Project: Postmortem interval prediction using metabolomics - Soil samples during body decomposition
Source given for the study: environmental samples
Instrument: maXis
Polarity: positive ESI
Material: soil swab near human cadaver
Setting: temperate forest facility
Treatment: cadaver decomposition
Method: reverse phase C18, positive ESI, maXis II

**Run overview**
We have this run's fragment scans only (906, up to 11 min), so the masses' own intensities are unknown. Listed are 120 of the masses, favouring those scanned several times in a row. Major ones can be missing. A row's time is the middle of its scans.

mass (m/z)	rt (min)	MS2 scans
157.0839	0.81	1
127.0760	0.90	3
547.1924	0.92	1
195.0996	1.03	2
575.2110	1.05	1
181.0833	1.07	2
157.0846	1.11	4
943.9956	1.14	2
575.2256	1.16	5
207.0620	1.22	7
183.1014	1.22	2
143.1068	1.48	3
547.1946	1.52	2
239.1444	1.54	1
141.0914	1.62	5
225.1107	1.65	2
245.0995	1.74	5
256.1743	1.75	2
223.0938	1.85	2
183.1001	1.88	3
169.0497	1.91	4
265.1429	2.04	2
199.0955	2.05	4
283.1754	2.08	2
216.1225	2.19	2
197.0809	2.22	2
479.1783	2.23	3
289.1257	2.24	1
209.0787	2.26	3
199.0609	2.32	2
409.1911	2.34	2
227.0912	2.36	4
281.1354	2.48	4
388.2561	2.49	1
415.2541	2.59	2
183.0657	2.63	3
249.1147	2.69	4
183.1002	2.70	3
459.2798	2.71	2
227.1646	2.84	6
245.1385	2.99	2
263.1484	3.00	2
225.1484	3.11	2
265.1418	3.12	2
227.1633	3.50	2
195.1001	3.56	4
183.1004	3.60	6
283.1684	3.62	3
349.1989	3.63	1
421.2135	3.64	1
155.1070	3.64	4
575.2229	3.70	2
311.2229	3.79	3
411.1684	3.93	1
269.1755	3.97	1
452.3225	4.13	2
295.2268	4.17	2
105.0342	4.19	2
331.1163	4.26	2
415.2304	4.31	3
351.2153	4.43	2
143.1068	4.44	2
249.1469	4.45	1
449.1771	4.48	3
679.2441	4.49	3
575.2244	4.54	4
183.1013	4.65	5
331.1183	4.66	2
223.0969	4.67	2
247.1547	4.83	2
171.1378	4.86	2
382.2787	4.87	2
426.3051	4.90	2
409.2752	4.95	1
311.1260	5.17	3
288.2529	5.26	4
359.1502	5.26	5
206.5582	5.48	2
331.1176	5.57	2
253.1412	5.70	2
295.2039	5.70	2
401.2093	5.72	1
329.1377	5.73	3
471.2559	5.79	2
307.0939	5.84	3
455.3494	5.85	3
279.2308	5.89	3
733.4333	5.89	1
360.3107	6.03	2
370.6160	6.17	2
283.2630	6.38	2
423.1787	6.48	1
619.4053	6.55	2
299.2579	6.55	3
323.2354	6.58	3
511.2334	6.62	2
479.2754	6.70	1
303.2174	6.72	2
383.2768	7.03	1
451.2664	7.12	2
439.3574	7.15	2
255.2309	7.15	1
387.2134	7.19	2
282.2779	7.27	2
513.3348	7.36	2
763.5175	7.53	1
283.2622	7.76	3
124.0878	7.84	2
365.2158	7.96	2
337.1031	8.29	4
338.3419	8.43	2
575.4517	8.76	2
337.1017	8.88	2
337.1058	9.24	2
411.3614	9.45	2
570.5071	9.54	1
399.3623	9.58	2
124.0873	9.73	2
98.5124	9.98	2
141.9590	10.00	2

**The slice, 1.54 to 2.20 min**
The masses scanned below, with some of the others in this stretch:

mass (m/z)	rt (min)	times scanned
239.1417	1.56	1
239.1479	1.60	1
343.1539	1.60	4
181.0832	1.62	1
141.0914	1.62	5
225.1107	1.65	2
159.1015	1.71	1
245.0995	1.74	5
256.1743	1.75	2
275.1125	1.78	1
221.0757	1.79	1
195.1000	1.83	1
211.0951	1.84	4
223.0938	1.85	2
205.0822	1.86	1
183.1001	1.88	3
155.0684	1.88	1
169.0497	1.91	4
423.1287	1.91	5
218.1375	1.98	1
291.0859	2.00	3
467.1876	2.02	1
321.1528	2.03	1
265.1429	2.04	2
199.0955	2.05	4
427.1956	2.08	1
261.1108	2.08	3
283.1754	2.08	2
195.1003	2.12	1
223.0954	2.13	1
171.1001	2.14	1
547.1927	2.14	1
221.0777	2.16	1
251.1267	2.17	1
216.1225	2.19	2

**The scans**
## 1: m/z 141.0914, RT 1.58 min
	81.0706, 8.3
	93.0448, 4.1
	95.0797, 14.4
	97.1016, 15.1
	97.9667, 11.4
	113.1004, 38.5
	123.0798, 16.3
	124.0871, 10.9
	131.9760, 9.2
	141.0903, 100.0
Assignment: Ion formula probably C8H13O2+.

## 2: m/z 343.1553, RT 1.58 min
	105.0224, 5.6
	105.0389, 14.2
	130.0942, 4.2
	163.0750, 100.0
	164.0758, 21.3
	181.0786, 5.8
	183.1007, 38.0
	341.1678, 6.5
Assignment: Tentatively Di(propylene glycol) dibenzoate, CC(COCC(C)OC(=O)c1ccccc1)OC(=O)c1ccccc1 (C20H22O5, [M+H]+). Likely class: Benzene and substituted derivatives. This scan alone may not settle the call.
Structure candidates for C20H22O5 [M+H]+, most likely first: Di(propylene glycol) dibenzoate, CC(COCC(C)OC(=O)c1ccccc1)OC(=O)c1ccccc1 (0.56); 2-(2-benzoyloxypropoxy)propyl benzoate, CC(COC(=O)c1ccccc1)OCC(C)OC(=O)c1ccccc1 (0.10); 3-(3-benzoyloxypropoxy)propyl benzoate, O=C(OCCCOCCCOC(=O)c1ccccc1)c1ccccc1 (0.09); 2-(1-benzoyloxypropan-2-yloxy)propyl benzoate, CC(COC(=O)c1ccccc1)OC(C)COC(=O)c1ccccc1 (0.08); other (0.17)
Peaks: 183.1007: C10H15O3+ (C10H8O2 lost); 163.0750: C10H11O2+ (C10H12O3 lost)

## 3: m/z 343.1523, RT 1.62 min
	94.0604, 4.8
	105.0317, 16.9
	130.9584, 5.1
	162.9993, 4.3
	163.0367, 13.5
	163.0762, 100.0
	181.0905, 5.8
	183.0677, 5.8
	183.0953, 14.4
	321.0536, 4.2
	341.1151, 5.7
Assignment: Tentatively Di(propylene glycol) dibenzoate, CC(COCC(C)OC(=O)c1ccccc1)OC(=O)c1ccccc1 (C20H22O5, [M+H]+). Likely class: Benzene and substituted derivatives. This scan alone may not settle the call.
Structure candidates for C20H22O5 [M+H]+, most likely first: Di(propylene glycol) dibenzoate, CC(COCC(C)OC(=O)c1ccccc1)OC(=O)c1ccccc1 (0.54); 2-(2-benzoyloxypropoxy)propyl benzoate, CC(COC(=O)c1ccccc1)OCC(C)OC(=O)c1ccccc1 (0.18); 3-(3-benzoyloxypropoxy)propyl benzoate, O=C(OCCCOCCCOC(=O)c1ccccc1)c1ccccc1 (0.06); 2-(1-benzoyloxypropan-2-yloxy)propyl benzoate, CC(COC(=O)c1ccccc1)OC(C)COC(=O)c1ccccc1 (0.06); other (0.16)
Peaks: 163.0762: C10H11O2+ (C10H12O3 lost); 105.0317: C7H5O+

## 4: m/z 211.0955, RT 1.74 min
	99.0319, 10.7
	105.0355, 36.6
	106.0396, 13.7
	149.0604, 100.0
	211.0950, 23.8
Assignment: Likely 2-(2-Hydroxyethoxy)ethyl benzoate, O=C(OCCOCCO)c1ccccc1 (C11H14O4, [M+H]+). Likely class: Benzene and substituted derivatives.
Structure candidates for C11H14O4 [M+H]+, most likely first: 2-(2-Hydroxyethoxy)ethyl benzoate, O=C(OCCOCCO)c1ccccc1 (0.75); other (0.25)
Peaks: 211.0950: precursor; 149.0604: C9H9O2+ (piece *CCOC(=O)c1ccccc1)

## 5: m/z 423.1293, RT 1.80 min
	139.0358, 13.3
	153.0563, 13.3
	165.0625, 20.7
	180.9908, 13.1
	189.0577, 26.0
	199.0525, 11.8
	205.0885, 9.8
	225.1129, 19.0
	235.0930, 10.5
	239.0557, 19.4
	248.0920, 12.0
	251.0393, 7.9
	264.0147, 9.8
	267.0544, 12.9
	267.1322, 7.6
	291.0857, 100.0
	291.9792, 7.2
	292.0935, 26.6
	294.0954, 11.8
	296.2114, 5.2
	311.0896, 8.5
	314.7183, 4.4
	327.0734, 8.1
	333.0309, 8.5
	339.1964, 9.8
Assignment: [M+H]+ of C20H22O10; a weak lead is Oc1ccc(C2Oc3cc(OC4OCC(O)C(O)C4O)cc(O)c3CC2O)cc1O or something close to it.
Structure candidates for C20H22O10 [M+H]+, most likely first: Oc1ccc(C2Oc3cc(OC4OCC(O)C(O)C4O)cc(O)c3CC2O)cc1O (0.43); other (0.57)
Peaks: 327.0734: C14H15O9+ (C6H8O lost); 311.0896: C18H15O5+; 291.0857: C15H15O6+ (C5H8O4 lost); 251.0393: C8H11O9+ (C12H12O lost); 239.0557: C11H11O6+ (C9H12O4 lost); 225.1129: C12H17O4+ (C8H6O6 lost); 153.0563: C8H9O3+

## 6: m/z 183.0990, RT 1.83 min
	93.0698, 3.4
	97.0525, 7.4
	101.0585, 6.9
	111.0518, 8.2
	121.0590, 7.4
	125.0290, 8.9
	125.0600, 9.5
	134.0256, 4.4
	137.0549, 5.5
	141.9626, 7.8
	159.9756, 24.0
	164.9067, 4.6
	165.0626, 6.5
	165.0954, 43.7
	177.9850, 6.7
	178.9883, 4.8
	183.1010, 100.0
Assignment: Ion formula probably C10H15O3+. This scan alone may not settle the call.

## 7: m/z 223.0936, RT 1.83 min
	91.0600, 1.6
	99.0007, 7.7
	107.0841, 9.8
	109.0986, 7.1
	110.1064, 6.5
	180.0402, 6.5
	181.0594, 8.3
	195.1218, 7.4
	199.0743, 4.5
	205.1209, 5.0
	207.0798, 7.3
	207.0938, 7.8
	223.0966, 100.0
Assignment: Ion formula probably C10H16NaO4+. This scan alone may not settle the call.

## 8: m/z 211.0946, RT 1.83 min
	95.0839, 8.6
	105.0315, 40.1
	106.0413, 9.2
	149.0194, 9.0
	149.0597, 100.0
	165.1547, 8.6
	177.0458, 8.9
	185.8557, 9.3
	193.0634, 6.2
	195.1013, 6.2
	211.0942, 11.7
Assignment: Likely 2-(2-Hydroxyethoxy)ethyl benzoate, O=C(OCCOCCO)c1ccccc1 (C11H14O4, [M+H]+). Likely class: Benzene and substituted derivatives. This scan alone may not settle the call.
Structure candidates for C11H14O4 [M+H]+, most likely first: 2-(2-Hydroxyethoxy)ethyl benzoate, O=C(OCCOCCO)c1ccccc1 (0.77); other (0.23)
Peaks: 211.0942: precursor; 149.0597: C9H9O2+ (piece *CCOC(=O)c1ccccc1); 95.0839: C7H11+ (C4H4O4 lost)

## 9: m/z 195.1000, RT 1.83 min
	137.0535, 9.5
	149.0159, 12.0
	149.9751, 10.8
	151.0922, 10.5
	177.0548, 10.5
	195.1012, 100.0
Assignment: Ion formula probably C9H16NaO3+. This scan alone may not settle the call.

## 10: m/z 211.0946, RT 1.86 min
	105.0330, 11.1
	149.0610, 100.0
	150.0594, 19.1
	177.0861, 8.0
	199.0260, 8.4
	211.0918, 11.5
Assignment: Likely 2-(2-Hydroxyethoxy)ethyl benzoate, O=C(OCCOCCO)c1ccccc1 (C11H14O4, [M+H]+). Likely class: Benzene and substituted derivatives. This scan alone may not settle the call.
Structure candidates for C11H14O4 [M+H]+, most likely first: 2-(2-Hydroxyethoxy)ethyl benzoate, O=C(OCCOCCO)c1ccccc1 (0.71); other (0.29)
Peaks: 149.0610: C9H9O2+ (piece *CCOC(=O)c1ccccc1); 105.0330: C7H5O+ benzoyl

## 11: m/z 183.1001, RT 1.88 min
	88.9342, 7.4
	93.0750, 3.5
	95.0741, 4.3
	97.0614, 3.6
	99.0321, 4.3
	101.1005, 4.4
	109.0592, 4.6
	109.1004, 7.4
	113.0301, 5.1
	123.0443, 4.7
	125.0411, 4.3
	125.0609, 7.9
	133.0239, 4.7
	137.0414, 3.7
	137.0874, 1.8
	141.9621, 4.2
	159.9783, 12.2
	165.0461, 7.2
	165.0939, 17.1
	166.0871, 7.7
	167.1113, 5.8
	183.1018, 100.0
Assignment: The ion is C10H15O3+. This scan alone may not settle the call.

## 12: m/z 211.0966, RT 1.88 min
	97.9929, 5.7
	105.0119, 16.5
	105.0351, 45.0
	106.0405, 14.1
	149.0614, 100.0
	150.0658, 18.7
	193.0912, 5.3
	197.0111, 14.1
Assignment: Likely 2-(2-Hydroxyethoxy)ethyl benzoate, O=C(OCCOCCO)c1ccccc1 (C11H14O4, [M+H]+). Likely class: Benzene and substituted derivatives.
Structure candidates for C11H14O4 [M+H]+, most likely first: 2-(2-Hydroxyethoxy)ethyl benzoate, O=C(OCCOCCO)c1ccccc1 (0.74); other (0.26)
Peaks: 149.0614: C9H9O2+ (piece *CCOC(=O)c1ccccc1); 105.0351: C7H5O+ benzoyl

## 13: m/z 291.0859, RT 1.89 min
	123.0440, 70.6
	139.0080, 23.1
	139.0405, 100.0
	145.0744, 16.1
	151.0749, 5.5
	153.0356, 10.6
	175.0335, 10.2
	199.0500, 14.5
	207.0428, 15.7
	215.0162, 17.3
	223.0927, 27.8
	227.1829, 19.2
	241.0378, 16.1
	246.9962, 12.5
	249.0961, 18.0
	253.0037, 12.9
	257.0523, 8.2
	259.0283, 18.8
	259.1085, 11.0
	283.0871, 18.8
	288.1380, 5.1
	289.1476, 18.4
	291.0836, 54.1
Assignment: Ion formula probably C15H15O6+.

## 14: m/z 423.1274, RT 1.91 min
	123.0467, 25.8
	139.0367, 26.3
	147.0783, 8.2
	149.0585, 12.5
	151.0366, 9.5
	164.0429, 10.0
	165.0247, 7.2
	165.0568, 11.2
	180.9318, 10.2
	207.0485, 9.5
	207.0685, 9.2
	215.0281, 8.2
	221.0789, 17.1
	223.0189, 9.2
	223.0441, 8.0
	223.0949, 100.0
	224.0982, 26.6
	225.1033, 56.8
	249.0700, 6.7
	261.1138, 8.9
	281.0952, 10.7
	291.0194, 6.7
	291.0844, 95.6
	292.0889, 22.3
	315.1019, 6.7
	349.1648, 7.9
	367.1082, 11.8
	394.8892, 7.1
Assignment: [M+H]+ of C20H22O10; a weak lead is OCC1OC(Oc2cc(O)c3c(c2)OC(c2ccc(O)c(O)c2)C(O)C3)C(O)C1O or something close to it.
Peaks: 291.0844: C15H15O6+ (C5H8O4 lost); 261.1138: C15H17O4+ (C5H6O6 lost); 223.0949: C12H15O4+; 223.0441: C7H11O8+; 221.0789: C12H13O4+; 207.0485: C7H11O7+; 149.0585: C9H9O2+

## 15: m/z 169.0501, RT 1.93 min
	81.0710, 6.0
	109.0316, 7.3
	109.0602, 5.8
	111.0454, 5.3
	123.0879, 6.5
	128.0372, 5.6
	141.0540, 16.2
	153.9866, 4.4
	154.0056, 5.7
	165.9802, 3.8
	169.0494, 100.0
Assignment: The ion is C8H9O4+. This scan alone may not settle the call.

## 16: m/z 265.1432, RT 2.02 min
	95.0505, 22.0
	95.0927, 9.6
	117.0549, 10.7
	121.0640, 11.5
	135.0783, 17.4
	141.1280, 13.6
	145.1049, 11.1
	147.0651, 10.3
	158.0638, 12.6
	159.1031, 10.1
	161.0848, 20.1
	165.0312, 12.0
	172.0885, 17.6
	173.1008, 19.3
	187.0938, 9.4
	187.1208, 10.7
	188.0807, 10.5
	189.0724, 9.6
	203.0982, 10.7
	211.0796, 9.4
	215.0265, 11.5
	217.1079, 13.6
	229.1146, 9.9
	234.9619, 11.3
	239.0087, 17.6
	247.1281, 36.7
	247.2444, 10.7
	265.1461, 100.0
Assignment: C15H21O4+; most likely C15H20O4 as [M+H]+. No structure assigned.

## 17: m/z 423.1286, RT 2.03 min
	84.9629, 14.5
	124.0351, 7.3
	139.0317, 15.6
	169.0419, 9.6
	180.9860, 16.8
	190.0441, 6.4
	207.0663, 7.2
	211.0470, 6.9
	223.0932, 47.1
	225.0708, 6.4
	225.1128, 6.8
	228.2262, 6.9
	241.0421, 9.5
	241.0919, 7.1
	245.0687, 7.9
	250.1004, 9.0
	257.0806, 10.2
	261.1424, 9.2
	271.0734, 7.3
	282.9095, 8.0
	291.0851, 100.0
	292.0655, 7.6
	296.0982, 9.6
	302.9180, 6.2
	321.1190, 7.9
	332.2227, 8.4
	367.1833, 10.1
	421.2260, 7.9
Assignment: [M+H]+ of C20H22O10; a weak lead is Oc1ccc(C2Oc3cc(OC4OCC(O)C(O)C4O)cc(O)c3CC2O)cc1O or something close to it. This scan alone may not settle the call.
Structure candidates for C20H22O10 [M+H]+, most likely first: Oc1ccc(C2Oc3cc(OC4OCC(O)C(O)C4O)cc(O)c3CC2O)cc1O (0.25); OCC1OC(Oc2cc(O)c3c(c2)OC(c2ccc(O)c(O)c2)C(O)C3)C(O)C1O (0.06); Oc1cc(O)c2c(c1)OC(c1ccc(O)c(O)c1)C(OC1OCC(O)C(O)C1O)C2 (0.03); other (0.66)
Peaks: 291.0851: C15H15O6+ (C5H8O4 lost); 271.0734: C19H11O2+; 257.0806: C15H13O4+ (C5H10O6 lost); 241.0919: C8H17O8+ (C12H6O2 lost); 225.1128: C12H17O4+ (C8H6O6 lost); 211.0470: C6H11O8+; 207.0663: C11H11O4+

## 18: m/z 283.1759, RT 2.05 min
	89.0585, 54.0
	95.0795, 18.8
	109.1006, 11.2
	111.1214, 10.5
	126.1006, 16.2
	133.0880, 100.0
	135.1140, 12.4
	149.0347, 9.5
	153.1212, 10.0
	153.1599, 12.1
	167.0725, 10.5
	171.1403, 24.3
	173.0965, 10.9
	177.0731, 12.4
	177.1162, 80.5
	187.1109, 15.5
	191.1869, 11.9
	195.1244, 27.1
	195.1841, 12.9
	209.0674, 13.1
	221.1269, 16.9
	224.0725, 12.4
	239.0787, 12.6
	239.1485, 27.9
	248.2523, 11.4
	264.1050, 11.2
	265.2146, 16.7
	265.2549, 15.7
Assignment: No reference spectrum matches. Formula candidates: C13H23N4O3+ 0.17. Low-mass fragments fit 89.0585 C4H9O2+. Possible markers: 89.0585 (polyethylene glycol unit).

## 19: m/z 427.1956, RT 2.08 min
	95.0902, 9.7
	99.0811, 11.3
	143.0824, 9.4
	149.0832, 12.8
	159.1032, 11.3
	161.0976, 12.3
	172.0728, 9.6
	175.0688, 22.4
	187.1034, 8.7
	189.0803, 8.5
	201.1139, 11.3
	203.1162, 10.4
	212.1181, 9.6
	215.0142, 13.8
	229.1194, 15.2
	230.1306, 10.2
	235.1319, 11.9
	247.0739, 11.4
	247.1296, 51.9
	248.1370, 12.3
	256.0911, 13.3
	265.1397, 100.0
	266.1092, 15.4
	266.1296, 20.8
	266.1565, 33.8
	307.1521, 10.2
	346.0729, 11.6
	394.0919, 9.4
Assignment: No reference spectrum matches. Formula candidates: C22H27N4O5+ 0.18.

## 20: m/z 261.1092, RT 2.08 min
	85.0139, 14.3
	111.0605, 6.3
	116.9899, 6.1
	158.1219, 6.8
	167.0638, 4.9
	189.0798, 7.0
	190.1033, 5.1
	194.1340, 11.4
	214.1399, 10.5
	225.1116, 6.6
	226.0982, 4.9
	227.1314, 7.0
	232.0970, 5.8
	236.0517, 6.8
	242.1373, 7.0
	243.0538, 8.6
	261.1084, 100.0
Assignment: Ion formula probably C13H18NaO4+. This ion alone may not settle the call.

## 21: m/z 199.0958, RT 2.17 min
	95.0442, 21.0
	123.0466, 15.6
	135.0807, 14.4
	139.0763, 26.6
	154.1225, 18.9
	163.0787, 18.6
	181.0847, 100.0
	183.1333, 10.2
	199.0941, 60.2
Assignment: C10H15O4+; most likely C10H14O4 as [M+H]+. No structure assigned.
Structure candidates for C10H14O4 [M+H]+, most likely first: 6-Hydroxyramulosin, CC1CC2CC(O)CC(O)=C2C(=O)O1 (0.14); methyl 1,4-dioxaspiro[4.5]dec-7-ene-6-carboxylate, COC(=O)C1C=CCCC12OCCO2 (0.05); other (0.81)
Peaks: 199.0941: precursor; 181.0847: C10H13O3+ (H2O lost); 139.0763: C8H11O2+ (C2H4O2 lost); 135.0807: C9H11O+ (CH2O2 + H2O lost)

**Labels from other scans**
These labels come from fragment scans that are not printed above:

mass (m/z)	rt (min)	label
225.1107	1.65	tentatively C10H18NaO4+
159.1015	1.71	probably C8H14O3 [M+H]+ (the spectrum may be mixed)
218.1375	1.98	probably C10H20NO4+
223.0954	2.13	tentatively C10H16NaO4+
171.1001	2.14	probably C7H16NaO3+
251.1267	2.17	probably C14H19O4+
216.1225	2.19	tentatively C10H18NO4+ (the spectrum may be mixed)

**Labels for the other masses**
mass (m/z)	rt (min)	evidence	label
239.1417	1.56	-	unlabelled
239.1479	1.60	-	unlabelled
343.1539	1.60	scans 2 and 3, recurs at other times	tentatively Di(propylene glycol) dibenzoate, C20H22O5 [M+H]+, usually a lab contaminant (perhaps background, or a peak's tail)
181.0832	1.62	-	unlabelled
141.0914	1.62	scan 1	tentatively C8H13O2+
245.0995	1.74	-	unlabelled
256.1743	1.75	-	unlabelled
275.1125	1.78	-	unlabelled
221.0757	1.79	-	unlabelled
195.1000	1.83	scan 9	tentatively C9H16NaO3+
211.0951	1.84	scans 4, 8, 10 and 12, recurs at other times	likely 2-(2-Hydroxyethoxy)ethyl benzoate, C11H14O4 [M+H]+, usually a lab contaminant (perhaps background, or a peak's tail)
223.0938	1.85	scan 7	tentatively C10H16NaO4+
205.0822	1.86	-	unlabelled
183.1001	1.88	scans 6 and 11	tentatively C10H15O3+
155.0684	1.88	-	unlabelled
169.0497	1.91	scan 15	probably C8H9O4+
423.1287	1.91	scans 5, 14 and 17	tentatively Oc1ccc(C2Oc3cc(OC4OCC(O)C(O)C4O)cc(O)c3CC2O)cc1O or an isomer, C20H22O10 [M+H]+
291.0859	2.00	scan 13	tentatively C15H15O6+
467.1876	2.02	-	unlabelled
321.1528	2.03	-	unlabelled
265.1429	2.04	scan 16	probably C15H20O4 [M+H]+
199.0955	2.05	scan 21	probably C10H14O4 [M+H]+
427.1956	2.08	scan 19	unlabelled
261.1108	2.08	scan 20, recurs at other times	tentatively C13H18NaO4+ (perhaps background, or a peak's tail)
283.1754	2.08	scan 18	unlabelled
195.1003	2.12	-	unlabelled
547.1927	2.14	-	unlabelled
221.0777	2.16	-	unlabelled